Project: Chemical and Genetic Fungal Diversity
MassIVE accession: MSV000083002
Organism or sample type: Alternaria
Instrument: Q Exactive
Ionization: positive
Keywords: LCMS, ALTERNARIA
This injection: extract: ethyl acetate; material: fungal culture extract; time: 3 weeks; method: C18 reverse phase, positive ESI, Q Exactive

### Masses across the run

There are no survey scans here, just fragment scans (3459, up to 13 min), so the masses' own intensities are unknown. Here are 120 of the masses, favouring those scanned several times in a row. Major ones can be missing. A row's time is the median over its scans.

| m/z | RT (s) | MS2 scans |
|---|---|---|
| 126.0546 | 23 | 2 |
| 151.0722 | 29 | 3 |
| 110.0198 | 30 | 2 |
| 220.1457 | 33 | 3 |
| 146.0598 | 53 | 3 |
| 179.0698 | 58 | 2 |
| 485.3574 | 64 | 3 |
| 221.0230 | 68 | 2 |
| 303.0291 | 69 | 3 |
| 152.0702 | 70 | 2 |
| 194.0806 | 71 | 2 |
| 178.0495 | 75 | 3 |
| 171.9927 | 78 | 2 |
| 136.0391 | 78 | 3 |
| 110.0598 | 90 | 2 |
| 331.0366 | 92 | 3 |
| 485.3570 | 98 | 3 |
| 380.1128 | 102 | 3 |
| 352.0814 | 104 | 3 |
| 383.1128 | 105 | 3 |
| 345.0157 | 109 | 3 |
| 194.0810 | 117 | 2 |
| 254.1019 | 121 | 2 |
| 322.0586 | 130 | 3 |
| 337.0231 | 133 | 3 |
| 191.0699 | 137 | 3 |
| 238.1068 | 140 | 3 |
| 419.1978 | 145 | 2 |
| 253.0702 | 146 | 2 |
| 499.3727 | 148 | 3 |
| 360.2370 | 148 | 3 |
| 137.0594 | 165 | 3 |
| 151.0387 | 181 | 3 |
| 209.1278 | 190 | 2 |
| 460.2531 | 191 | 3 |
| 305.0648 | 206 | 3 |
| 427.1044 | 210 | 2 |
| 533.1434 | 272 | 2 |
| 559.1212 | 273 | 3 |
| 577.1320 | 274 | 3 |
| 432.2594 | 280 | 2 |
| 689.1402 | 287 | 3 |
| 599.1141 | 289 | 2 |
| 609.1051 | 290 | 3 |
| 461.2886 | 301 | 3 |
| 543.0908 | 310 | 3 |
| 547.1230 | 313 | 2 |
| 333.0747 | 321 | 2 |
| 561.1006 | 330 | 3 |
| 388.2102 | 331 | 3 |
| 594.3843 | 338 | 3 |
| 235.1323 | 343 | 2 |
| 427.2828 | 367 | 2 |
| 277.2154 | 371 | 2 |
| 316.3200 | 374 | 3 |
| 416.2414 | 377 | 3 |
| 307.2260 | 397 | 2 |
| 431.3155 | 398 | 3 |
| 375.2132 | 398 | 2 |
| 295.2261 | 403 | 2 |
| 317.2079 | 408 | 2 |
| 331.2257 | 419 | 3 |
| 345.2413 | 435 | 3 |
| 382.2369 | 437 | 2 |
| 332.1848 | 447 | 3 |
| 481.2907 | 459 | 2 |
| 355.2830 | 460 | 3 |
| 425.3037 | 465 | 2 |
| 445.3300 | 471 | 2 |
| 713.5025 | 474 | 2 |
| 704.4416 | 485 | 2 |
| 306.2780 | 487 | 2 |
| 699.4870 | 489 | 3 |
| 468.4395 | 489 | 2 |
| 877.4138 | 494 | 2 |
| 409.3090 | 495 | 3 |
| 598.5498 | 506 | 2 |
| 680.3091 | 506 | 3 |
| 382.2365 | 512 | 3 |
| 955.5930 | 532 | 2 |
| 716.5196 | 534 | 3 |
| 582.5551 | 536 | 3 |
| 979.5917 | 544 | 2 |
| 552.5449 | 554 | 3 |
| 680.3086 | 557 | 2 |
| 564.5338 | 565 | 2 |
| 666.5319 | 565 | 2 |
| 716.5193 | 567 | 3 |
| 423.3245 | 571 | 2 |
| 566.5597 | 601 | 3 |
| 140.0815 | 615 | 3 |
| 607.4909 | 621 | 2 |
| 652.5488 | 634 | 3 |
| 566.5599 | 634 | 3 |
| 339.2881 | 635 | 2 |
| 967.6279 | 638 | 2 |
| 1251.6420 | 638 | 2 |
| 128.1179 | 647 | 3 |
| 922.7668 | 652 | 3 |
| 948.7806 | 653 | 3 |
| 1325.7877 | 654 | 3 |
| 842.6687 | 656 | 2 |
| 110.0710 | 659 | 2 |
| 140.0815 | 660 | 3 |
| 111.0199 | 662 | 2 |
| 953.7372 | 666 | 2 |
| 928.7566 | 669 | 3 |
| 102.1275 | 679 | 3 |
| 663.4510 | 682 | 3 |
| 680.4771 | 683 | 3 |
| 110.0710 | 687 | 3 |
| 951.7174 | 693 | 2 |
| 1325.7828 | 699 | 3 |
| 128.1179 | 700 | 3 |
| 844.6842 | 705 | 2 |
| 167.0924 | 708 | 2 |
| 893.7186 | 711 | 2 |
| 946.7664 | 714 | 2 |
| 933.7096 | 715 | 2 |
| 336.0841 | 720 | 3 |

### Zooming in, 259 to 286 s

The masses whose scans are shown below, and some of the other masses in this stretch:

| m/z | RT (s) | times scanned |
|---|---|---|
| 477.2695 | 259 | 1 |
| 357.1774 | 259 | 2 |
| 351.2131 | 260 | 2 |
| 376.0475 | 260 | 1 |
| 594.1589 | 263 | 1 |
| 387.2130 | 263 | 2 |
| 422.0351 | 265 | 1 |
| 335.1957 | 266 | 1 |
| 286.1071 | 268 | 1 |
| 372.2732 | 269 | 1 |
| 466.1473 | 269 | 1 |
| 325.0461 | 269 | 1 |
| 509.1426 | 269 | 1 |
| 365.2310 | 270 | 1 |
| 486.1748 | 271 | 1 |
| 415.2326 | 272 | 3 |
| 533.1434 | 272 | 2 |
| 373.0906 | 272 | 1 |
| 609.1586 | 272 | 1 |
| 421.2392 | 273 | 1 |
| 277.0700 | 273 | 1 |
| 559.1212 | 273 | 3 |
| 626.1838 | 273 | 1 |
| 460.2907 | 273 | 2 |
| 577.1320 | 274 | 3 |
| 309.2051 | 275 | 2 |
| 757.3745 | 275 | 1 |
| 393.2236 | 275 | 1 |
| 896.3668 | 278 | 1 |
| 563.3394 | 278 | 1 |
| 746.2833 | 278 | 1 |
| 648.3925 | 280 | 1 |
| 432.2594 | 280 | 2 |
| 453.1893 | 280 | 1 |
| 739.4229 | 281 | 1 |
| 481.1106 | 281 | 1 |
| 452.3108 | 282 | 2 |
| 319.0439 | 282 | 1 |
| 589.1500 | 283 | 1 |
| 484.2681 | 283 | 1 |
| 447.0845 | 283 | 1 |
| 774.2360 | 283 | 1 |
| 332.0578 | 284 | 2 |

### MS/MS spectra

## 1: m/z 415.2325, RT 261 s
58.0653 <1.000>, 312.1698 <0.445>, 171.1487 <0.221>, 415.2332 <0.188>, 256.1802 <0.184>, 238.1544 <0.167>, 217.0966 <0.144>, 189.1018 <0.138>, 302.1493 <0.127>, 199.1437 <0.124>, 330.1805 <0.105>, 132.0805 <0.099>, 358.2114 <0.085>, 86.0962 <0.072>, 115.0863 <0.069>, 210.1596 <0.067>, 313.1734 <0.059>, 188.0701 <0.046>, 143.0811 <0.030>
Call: Tentoxin, C22H30N4O4, [M+H]+, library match (level 2). SMILES CC(C)CC1NC(=O)C(C)N(C)C(=O)CNC(=O)C(=Cc2ccccc2)N(C)C1=O A positional isomer or stereoisomer could give the same spectrum. Belongs to Carboxylic acids and derivatives.
Peaks:
58.0653 C3H8N+
86.0962 C5H12N+
115.0863 C5H11N2O+
132.0805 C9H10N+
143.0811 C6H11N2O2+
171.1487 C9H19N2O+
188.0701 C11H10NO2+
189.1018 C11H13N2O+
199.1437 C10H19N2O2+
210.1596 C11H20N3O+
217.0966 C12H13N2O2+
238.1544 C12H20N3O2+
256.1802 C16H22N3+
302.1493 C16H20N3O3+
312.1698 C18H22N3O2+
330.1805 C18H24N3O3+
358.2114 C20H28N3O3+
415.2332 precursor

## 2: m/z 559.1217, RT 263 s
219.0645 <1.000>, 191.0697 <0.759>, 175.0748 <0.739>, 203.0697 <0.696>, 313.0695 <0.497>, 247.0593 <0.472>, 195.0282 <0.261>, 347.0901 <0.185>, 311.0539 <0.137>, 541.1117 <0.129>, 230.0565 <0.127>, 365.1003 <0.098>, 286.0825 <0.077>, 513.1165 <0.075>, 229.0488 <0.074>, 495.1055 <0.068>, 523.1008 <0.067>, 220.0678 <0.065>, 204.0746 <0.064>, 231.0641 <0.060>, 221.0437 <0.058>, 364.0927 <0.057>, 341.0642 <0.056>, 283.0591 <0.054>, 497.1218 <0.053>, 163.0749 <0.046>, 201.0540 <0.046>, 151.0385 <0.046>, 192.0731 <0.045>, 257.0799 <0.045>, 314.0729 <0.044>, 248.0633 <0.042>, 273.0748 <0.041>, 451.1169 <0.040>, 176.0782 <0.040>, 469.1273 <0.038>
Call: The ion is C30H23O11+.
Peaks:
151.0385 C8H7O3+
163.0749 C10H11O2+
175.0748 C11H11O2+
191.0697 C11H11O3+
195.0282 C9H7O5+
201.0540 C12H9O3+
203.0697 C12H11O3+
219.0645 C12H11O4+
221.0437 C11H9O5+
229.0488 C13H9O4+
230.0565 C13H10O4+•
231.0641 C13H11O4+
247.0593 C13H11O5+
257.0799 C15H13O4+
273.0748 C15H13O5+
283.0591 C16H11O5+
311.0539 C17H11O6+
313.0695 C17H13O6+
341.0642 C18H13O7+
347.0901 C21H15O5+
365.1003 C21H17O6+
451.1169 C28H19O6+
495.1055 C29H19O8+
497.1218 C29H21O8+
513.1165 C29H21O9+
523.1008 C30H19O9+
541.1117 C30H21O10+

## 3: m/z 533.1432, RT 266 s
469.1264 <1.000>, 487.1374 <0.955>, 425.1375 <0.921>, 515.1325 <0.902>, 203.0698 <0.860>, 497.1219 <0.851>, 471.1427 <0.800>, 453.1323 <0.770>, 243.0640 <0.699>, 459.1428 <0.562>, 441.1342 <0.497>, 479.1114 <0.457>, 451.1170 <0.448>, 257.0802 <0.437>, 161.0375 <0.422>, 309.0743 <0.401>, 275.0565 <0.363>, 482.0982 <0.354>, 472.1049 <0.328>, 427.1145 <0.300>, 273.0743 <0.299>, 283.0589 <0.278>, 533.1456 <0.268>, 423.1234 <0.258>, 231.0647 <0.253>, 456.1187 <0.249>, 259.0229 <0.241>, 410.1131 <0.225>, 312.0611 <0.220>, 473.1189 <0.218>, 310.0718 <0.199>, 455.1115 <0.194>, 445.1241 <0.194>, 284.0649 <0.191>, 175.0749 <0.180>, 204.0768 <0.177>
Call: C29H25O10+; most likely C29H24O10 as [M+H]+. No structure assigned.
Peaks:
175.0749 C11H11O2+
203.0698 C12H11O3+
204.0768 C12H12O3+•
231.0647 C13H11O4+
243.0640 C14H11O4+
257.0802 C15H13O4+
259.0229 C13H7O6+
273.0743 C15H13O5+
283.0589 C16H11O5+
309.0743 C18H13O5+
312.0611 C17H12O6+•
410.1131 C26H18O5+•
425.1375 C27H21O5+
451.1170 C28H19O6+
453.1323 C28H21O6+
455.1115 C27H19O7+
456.1187 C27H20O7+•
459.1428 C27H23O7+
469.1264 C28H21O7+
471.1427 C28H23O7+
479.1114 C29H19O7+
482.0982 C28H18O8+•
487.1374 C28H23O8+
497.1219 C29H21O8+
515.1325 C29H23O9+
533.1456 precursor

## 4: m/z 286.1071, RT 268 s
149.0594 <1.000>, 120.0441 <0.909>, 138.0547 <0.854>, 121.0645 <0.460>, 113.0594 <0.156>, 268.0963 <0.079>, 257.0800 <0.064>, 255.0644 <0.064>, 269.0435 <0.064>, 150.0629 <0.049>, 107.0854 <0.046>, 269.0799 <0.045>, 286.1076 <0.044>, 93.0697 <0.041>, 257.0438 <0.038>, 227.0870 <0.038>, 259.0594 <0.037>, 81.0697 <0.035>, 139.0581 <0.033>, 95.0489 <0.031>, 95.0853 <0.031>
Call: C16H16NO4+; most likely C16H15NO4 as [M+H]+. No structure assigned. Class: Benzene and substituted derivatives.
Peaks:
93.0697 C7H9+
107.0854 C8H11+
113.0594 C6H9O2+
120.0441 C7H6NO+
121.0645 C8H9O+
138.0547 C7H8NO2+
149.0594 C9H9O2+
255.0644 C15H11O4+
257.0800 C15H13O4+
268.0963 C16H14NO3+
269.0799 C16H13O4+
286.1076 precursor

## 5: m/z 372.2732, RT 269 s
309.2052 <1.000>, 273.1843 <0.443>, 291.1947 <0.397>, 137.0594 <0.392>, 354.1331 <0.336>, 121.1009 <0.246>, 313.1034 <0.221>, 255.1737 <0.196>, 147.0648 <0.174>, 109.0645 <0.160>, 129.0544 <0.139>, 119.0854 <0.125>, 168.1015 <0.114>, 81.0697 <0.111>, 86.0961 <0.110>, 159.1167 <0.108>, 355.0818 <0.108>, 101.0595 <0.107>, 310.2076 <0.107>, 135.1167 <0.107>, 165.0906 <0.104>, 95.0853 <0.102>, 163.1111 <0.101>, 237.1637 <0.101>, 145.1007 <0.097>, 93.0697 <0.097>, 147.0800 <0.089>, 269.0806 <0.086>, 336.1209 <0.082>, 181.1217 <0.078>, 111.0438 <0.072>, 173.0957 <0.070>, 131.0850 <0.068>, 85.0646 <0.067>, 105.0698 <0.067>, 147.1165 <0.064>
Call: The ion is C20H38NO5+.
Peaks:
81.0697 C6H9+
85.0646 C5H9O+
86.0961 C5H12N+
93.0697 C7H9+
95.0853 C7H11+
101.0595 C5H9O2+
105.0698 C8H9+
109.0645 C7H9O+
111.0438 C6H7O2+
119.0854 C9H11+
121.1009 C9H13+
129.0544 C6H9O3+
131.0850 C10H11+
135.1167 C10H15+
137.0594 C8H9O2+
145.1007 C11H13+
147.0648 C6H11O4+
147.0800 C10H11O+
147.1165 C11H15+
159.1167 C12H15+
163.1111 C11H15O+
165.0906 C10H13O2+
168.1015 C9H14NO2+
173.0957 C12H13O+
181.1217 C11H17O2+
255.1737 C18H23O+
273.1843 C18H25O2+
291.1947 C18H27O3+
309.2052 C18H29O4+

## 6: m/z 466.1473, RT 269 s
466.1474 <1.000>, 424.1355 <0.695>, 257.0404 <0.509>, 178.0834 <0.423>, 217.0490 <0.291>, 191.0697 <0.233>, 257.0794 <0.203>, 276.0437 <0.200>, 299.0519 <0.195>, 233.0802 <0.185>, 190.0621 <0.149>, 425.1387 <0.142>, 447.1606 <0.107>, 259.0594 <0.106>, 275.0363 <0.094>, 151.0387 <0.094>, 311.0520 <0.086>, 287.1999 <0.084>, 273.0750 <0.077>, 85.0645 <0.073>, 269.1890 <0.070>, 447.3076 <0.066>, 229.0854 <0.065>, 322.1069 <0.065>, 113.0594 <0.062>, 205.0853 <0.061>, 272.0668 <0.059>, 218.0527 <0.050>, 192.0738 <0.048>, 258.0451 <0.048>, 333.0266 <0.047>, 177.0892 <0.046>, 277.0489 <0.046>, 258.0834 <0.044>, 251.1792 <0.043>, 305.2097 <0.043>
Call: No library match. Formula: undetermined. By mass alone: 113.0594 C6H9O2+, 85.0645 C5H9O+.

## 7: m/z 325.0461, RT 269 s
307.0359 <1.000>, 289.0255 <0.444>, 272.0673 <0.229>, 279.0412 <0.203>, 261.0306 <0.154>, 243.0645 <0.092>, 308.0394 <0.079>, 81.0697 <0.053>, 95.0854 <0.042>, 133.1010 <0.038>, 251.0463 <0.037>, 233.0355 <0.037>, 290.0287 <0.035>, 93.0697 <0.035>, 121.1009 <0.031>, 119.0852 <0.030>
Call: C15H14ClO6+; most likely C15H13ClO6 as [M+H]+. No structure assigned.
Peaks:
81.0697 C6H9+
95.0854 C7H11+
243.0645 C14H11O4+
261.0306 C14H10ClO3+
272.0673 C15H12O5+•
279.0412 C14H12ClO4+
289.0255 C15H10ClO4+
307.0359 C15H12ClO5+

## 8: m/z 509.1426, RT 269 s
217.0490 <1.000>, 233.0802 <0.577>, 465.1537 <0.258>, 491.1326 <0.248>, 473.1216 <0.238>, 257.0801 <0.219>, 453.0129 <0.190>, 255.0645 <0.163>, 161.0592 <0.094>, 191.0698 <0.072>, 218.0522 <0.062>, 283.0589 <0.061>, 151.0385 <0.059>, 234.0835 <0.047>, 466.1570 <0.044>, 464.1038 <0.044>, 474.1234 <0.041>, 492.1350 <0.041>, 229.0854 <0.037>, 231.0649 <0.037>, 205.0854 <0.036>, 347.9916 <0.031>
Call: Tentative composition C27H25O10+.
Peaks:
151.0385 C8H7O3+
161.0592 C10H9O2+
191.0698 C11H11O3+
217.0490 C12H9O4+
233.0802 C13H13O4+
255.0645 C15H11O4+
257.0801 C15H13O4+
283.0589 C16H11O5+
465.1537 C26H25O8+
473.1216 C27H21O8+
491.1326 C27H23O9+

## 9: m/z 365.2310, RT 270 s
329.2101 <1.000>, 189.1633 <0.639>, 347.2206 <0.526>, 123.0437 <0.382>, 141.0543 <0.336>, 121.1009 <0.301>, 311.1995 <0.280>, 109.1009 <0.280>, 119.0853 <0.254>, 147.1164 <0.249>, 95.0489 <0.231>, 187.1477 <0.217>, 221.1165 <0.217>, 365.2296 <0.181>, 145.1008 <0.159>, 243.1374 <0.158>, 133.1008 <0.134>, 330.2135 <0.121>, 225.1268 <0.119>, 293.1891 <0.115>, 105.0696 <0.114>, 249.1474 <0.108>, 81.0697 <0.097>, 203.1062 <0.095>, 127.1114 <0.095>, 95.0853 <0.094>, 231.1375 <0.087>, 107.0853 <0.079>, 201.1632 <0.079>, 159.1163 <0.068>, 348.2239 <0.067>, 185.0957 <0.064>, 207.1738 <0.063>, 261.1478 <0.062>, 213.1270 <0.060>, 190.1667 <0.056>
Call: The ion is C21H33O5+.
Peaks:
81.0697 C6H9+
95.0489 C6H7O+
95.0853 C7H11+
105.0696 C8H9+
107.0853 C8H11+
109.1009 C8H13+
119.0853 C9H11+
121.1009 C9H13+
123.0437 C7H7O2+
127.1114 C8H15O+
133.1008 C10H13+
141.0543 C7H9O3+
145.1008 C11H13+
147.1164 C11H15+
159.1163 C12H15+
185.0957 C13H13O+
187.1477 C14H19+
189.1633 C14H21+
201.1632 C15H21+
203.1062 C13H15O2+
207.1738 C14H23O+
221.1165 C13H17O3+
231.1375 C15H19O2+
249.1474 C15H21O3+
261.1478 C16H21O3+
293.1891 C21H25O+
311.1995 C21H27O2+
329.2101 C21H29O3+
347.2206 C21H31O4+
365.2296 precursor

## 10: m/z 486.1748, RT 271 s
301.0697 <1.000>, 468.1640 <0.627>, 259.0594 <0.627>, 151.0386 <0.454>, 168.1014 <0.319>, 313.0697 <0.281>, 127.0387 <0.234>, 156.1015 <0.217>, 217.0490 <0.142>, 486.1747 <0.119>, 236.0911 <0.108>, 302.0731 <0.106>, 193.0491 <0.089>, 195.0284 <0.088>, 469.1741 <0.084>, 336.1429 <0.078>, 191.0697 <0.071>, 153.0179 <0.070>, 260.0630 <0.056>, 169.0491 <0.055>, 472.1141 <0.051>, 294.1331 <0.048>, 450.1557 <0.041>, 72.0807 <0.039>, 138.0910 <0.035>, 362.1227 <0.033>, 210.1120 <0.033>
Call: Tentative composition C25H28NO9+.
Peaks:
127.0387 C6H7O3+
151.0386 C8H7O3+
153.0179 C7H5O4+
156.1015 C8H14NO2+
168.1014 C9H14NO2+
169.0491 C8H9O4+
191.0697 C11H11O3+
193.0491 C10H9O4+
195.0284 C9H7O5+
217.0490 C12H9O4+
236.0911 C12H14NO4+
259.0594 C14H11O5+
294.1331 C15H20NO5+
301.0697 C16H13O6+
313.0697 C17H13O6+
336.1429 C17H22NO6+
468.1640 C25H26NO8+
486.1747 precursor

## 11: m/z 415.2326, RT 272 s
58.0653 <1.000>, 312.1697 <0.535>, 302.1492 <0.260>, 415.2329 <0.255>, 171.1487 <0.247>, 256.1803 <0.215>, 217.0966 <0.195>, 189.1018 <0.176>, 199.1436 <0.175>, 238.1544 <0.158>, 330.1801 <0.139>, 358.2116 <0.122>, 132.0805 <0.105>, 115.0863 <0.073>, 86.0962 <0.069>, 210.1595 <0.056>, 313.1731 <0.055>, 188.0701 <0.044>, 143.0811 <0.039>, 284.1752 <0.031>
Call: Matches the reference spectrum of Tentoxin. Formula C22H30N4O4, ion [M+H]+, structure CC(C)CC1NC(=O)C(C)N(C)C(=O)CNC(=O)C(=Cc2ccccc2)N(C)C1=O. Isomers are not excluded. Class: Organic acids and derivatives > Carboxylic acids and derivatives.
Peaks:
58.0653 C3H8N+
86.0962 C5H12N+
115.0863 C5H11N2O+
132.0805 C9H10N+
143.0811 C6H11N2O2+
171.1487 C9H19N2O+
188.0701 C11H10NO2+
189.1018 C11H13N2O+
199.1436 C10H19N2O2+
210.1595 C11H20N3O+
217.0966 C12H13N2O2+
238.1544 C12H20N3O2+
256.1803 C16H22N3+
284.1752 C17H22N3O+
302.1492 C16H20N3O3+
312.1697 C18H22N3O2+
330.1801 C18H24N3O3+
358.2116 C20H28N3O3+
415.2329 precursor

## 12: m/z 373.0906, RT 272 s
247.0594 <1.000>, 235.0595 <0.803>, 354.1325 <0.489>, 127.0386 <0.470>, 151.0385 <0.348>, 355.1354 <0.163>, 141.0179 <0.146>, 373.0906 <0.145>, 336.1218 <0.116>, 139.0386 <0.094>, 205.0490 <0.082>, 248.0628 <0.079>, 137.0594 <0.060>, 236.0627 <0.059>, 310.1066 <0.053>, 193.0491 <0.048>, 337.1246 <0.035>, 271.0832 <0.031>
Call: C19H17O8+; most likely C19H16O8 as [M+H]+. No structure assigned.
Peaks:
127.0386 C6H7O3+
137.0594 C8H9O2+
139.0386 C7H7O3+
141.0179 C6H5O4+
151.0385 C8H7O3+
193.0491 C10H9O4+
205.0490 C11H9O4+
235.0595 C12H11O5+
247.0594 C13H11O5+
373.0906 precursor

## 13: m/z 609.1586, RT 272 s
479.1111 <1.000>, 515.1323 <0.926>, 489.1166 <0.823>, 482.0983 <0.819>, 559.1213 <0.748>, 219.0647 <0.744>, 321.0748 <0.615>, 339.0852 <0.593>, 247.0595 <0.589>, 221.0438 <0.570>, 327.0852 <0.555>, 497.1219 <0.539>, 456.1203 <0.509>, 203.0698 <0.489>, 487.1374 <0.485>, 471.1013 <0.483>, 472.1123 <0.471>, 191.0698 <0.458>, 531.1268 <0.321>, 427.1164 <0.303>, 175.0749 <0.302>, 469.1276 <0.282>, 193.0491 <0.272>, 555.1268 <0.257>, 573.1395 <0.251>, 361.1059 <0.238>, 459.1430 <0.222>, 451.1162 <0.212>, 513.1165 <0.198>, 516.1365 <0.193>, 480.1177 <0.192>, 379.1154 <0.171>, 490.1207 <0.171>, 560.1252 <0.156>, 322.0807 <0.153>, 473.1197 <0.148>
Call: Tentative composition C31H29O13+.
Peaks:
175.0749 C11H11O2+
191.0698 C11H11O3+
193.0491 C10H9O4+
203.0698 C12H11O3+
219.0647 C12H11O4+
221.0438 C11H9O5+
247.0595 C13H11O5+
321.0748 C19H13O5+
327.0852 C18H15O6+
339.0852 C19H15O6+
361.1059 C22H17O5+
379.1154 C22H19O6+
427.1164 C26H19O6+
451.1162 C28H19O6+
456.1203 C27H20O7+•
459.1430 C27H23O7+
469.1276 C28H21O7+
479.1111 C29H19O7+
480.1177 C29H20O7+•
482.0983 C28H18O8+•
487.1374 C28H23O8+
489.1166 C27H21O9+
497.1219 C29H21O8+
513.1165 C29H21O9+
515.1323 C29H23O9+
531.1268 C29H23O10+
555.1268 C31H23O10+
559.1213 C30H23O11+
573.1395 C31H25O11+

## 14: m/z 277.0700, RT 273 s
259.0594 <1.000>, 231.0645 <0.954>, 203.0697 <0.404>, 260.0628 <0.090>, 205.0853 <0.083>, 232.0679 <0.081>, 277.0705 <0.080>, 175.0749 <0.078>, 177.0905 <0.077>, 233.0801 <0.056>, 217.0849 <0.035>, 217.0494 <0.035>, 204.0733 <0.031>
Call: C14H13O6+; most likely C14H12O6 as [M+H]+. No structure assigned.
Peaks:
175.0749 C11H11O2+
177.0905 C11H13O2+
203.0697 C12H11O3+
205.0853 C12H13O3+
231.0645 C13H11O4+
233.0801 C13H13O4+
259.0594 C14H11O5+
277.0705 precursor

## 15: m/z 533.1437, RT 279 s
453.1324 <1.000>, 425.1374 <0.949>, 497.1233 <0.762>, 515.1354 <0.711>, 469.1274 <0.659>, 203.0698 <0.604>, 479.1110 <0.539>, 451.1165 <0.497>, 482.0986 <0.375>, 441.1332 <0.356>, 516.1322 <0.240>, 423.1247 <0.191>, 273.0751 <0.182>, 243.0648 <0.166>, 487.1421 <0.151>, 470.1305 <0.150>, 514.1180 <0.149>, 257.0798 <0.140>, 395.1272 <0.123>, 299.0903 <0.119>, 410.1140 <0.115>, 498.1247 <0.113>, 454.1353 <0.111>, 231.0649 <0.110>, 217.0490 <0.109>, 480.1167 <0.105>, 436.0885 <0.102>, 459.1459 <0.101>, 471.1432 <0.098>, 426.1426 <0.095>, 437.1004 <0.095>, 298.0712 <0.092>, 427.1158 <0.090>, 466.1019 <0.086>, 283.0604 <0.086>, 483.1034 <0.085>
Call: C29H25O10+; most likely C29H24O10 as [M+H]+. No structure assigned.
Peaks:
203.0698 C12H11O3+
217.0490 C12H9O4+
231.0649 C13H11O4+
243.0648 C14H11O4+
257.0798 C15H13O4+
273.0751 C15H13O5+
299.0903 C17H15O5+
395.1272 C26H19O4+
410.1140 C26H18O5+•
425.1374 C27H21O5+
427.1158 C26H19O6+
437.1004 C27H17O6+
441.1332 C27H21O6+
451.1165 C28H19O6+
453.1324 C28H21O6+
469.1274 C28H21O7+
471.1432 C28H23O7+
479.1110 C29H19O7+
482.0986 C28H18O8+•
497.1233 C29H21O8+

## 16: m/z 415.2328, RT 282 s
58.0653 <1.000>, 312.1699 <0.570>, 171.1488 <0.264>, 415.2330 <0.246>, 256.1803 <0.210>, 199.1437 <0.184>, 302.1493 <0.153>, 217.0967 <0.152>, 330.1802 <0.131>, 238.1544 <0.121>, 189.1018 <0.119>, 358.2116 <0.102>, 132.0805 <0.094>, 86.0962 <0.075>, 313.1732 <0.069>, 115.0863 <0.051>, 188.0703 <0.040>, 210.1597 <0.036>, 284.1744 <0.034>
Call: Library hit: Tentoxin; C22H30N4O4; [M+H]+; C(C(C)C)C1NC(=O)C(C)N(C)C(=O)CNC(=O)C(=Cc2ccccc2)N(C)C1=O. Stereochemistry is not determined. Belongs to Carboxylic acids and derivatives.
Peaks:
58.0653 C3H8N+
86.0962 C5H12N+
115.0863 C5H11N2O+
132.0805 C9H10N+
171.1488 C9H19N2O+
188.0703 C11H10NO2+
189.1018 C11H13N2O+
199.1437 C10H19N2O2+
210.1597 C11H20N3O+
217.0967 C12H13N2O2+
238.1544 C12H20N3O2+
256.1803 C16H22N3+
284.1744 C17H22N3O+
302.1493 C16H20N3O3+
312.1699 C18H22N3O2+
330.1802 C18H24N3O3+
358.2116 C20H28N3O3+
415.2330 precursor

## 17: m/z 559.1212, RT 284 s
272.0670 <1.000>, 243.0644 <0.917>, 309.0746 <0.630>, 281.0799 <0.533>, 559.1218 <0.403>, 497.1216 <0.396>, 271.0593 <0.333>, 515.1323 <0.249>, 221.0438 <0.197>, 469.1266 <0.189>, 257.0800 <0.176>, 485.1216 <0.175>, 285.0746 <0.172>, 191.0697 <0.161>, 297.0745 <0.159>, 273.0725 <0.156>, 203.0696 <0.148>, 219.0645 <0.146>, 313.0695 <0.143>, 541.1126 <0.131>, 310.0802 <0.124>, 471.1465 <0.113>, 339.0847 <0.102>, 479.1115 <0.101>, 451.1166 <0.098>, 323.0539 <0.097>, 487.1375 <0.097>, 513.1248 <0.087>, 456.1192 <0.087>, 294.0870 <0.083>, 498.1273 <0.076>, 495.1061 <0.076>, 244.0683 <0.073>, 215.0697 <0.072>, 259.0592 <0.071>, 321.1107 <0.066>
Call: Tentative composition C30H23O11+.
Peaks:
191.0697 C11H11O3+
203.0696 C12H11O3+
215.0697 C13H11O3+
219.0645 C12H11O4+
221.0438 C11H9O5+
243.0644 C14H11O4+
257.0800 C15H13O4+
259.0592 C14H11O5+
271.0593 C15H11O5+
272.0670 C15H12O5+•
281.0799 C17H13O4+
285.0746 C16H13O5+
297.0745 C17H13O5+
309.0746 C18H13O5+
313.0695 C17H13O6+
321.1107 C20H17O4+
323.0539 C18H11O6+
339.0847 C19H15O6+
451.1166 C28H19O6+
469.1266 C28H21O7+
479.1115 C29H19O7+
485.1216 C28H21O8+
487.1375 C28H23O8+
495.1061 C29H19O8+
497.1216 C29H21O8+
515.1323 C29H23O9+
541.1126 C30H21O10+
559.1218 precursor

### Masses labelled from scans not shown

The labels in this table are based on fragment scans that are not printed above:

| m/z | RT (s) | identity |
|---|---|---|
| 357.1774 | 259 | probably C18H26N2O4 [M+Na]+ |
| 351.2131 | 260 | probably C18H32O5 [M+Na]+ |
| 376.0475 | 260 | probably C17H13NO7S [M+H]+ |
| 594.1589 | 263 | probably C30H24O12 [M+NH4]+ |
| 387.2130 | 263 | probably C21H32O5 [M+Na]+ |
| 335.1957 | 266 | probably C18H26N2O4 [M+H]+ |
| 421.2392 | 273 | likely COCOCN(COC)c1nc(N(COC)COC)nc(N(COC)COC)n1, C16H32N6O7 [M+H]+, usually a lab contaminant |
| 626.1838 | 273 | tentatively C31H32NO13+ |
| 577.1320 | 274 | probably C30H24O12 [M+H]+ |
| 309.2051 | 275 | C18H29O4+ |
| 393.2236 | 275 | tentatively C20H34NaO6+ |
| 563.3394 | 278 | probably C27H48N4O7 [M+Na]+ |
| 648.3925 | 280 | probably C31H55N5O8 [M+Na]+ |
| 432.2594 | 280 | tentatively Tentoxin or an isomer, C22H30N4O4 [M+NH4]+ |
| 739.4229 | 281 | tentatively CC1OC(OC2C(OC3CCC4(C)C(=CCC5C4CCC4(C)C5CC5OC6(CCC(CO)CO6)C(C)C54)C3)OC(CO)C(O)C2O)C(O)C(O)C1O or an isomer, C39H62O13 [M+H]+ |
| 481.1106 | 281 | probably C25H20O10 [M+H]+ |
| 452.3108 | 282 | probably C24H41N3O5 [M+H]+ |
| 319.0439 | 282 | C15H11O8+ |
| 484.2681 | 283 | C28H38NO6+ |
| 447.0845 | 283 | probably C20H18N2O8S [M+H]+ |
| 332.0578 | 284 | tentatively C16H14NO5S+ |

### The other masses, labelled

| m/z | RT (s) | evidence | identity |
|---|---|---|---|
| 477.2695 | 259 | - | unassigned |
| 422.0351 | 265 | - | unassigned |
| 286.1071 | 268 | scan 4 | probably C16H15NO4 [M+H]+ |
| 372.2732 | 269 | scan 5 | C20H38NO5+ |
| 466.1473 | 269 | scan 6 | unassigned |
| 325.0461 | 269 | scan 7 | probably C15H13ClO6 [M+H]+ |
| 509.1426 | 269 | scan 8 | tentatively C27H25O10+ |
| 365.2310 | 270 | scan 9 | C21H33O5+ |
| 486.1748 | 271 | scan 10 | tentatively C25H28NO9+ |
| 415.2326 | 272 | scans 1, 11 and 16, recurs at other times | putatively Tentoxin or an isomer, C22H30N4O4 [M+H]+ (perhaps background, or a peak's tail) |
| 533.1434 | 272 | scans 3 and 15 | probably C29H24O10 [M+H]+ |
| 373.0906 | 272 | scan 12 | probably C19H16O8 [M+H]+ |
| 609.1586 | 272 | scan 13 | tentatively C31H29O13+ |
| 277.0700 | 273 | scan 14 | probably C14H12O6 [M+H]+ |
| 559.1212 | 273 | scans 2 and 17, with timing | probably [M+H-H2O]+ of the molecule that gives 577.1320 (C30H24O12) |
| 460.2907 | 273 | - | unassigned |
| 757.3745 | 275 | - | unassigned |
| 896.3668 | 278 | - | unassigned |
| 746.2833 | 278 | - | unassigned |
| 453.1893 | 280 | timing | probably [M+K]+ of the molecule that gives 432.2594 (tentatively Tentoxin or an isomer) |
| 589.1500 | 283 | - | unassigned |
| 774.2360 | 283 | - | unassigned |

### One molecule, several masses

- At 274 s, 2 masses probably come from one molecule, C30H24O12: 577.1320 [M+H]+ and 559.1212 [M+H-H2O]+.
- At 280 s, 2 masses probably come from one molecule, tentatively Tentoxin or an isomer (C22H30N4O4): 432.2594 [M+NH4]+ and 453.1893 [M+K]+.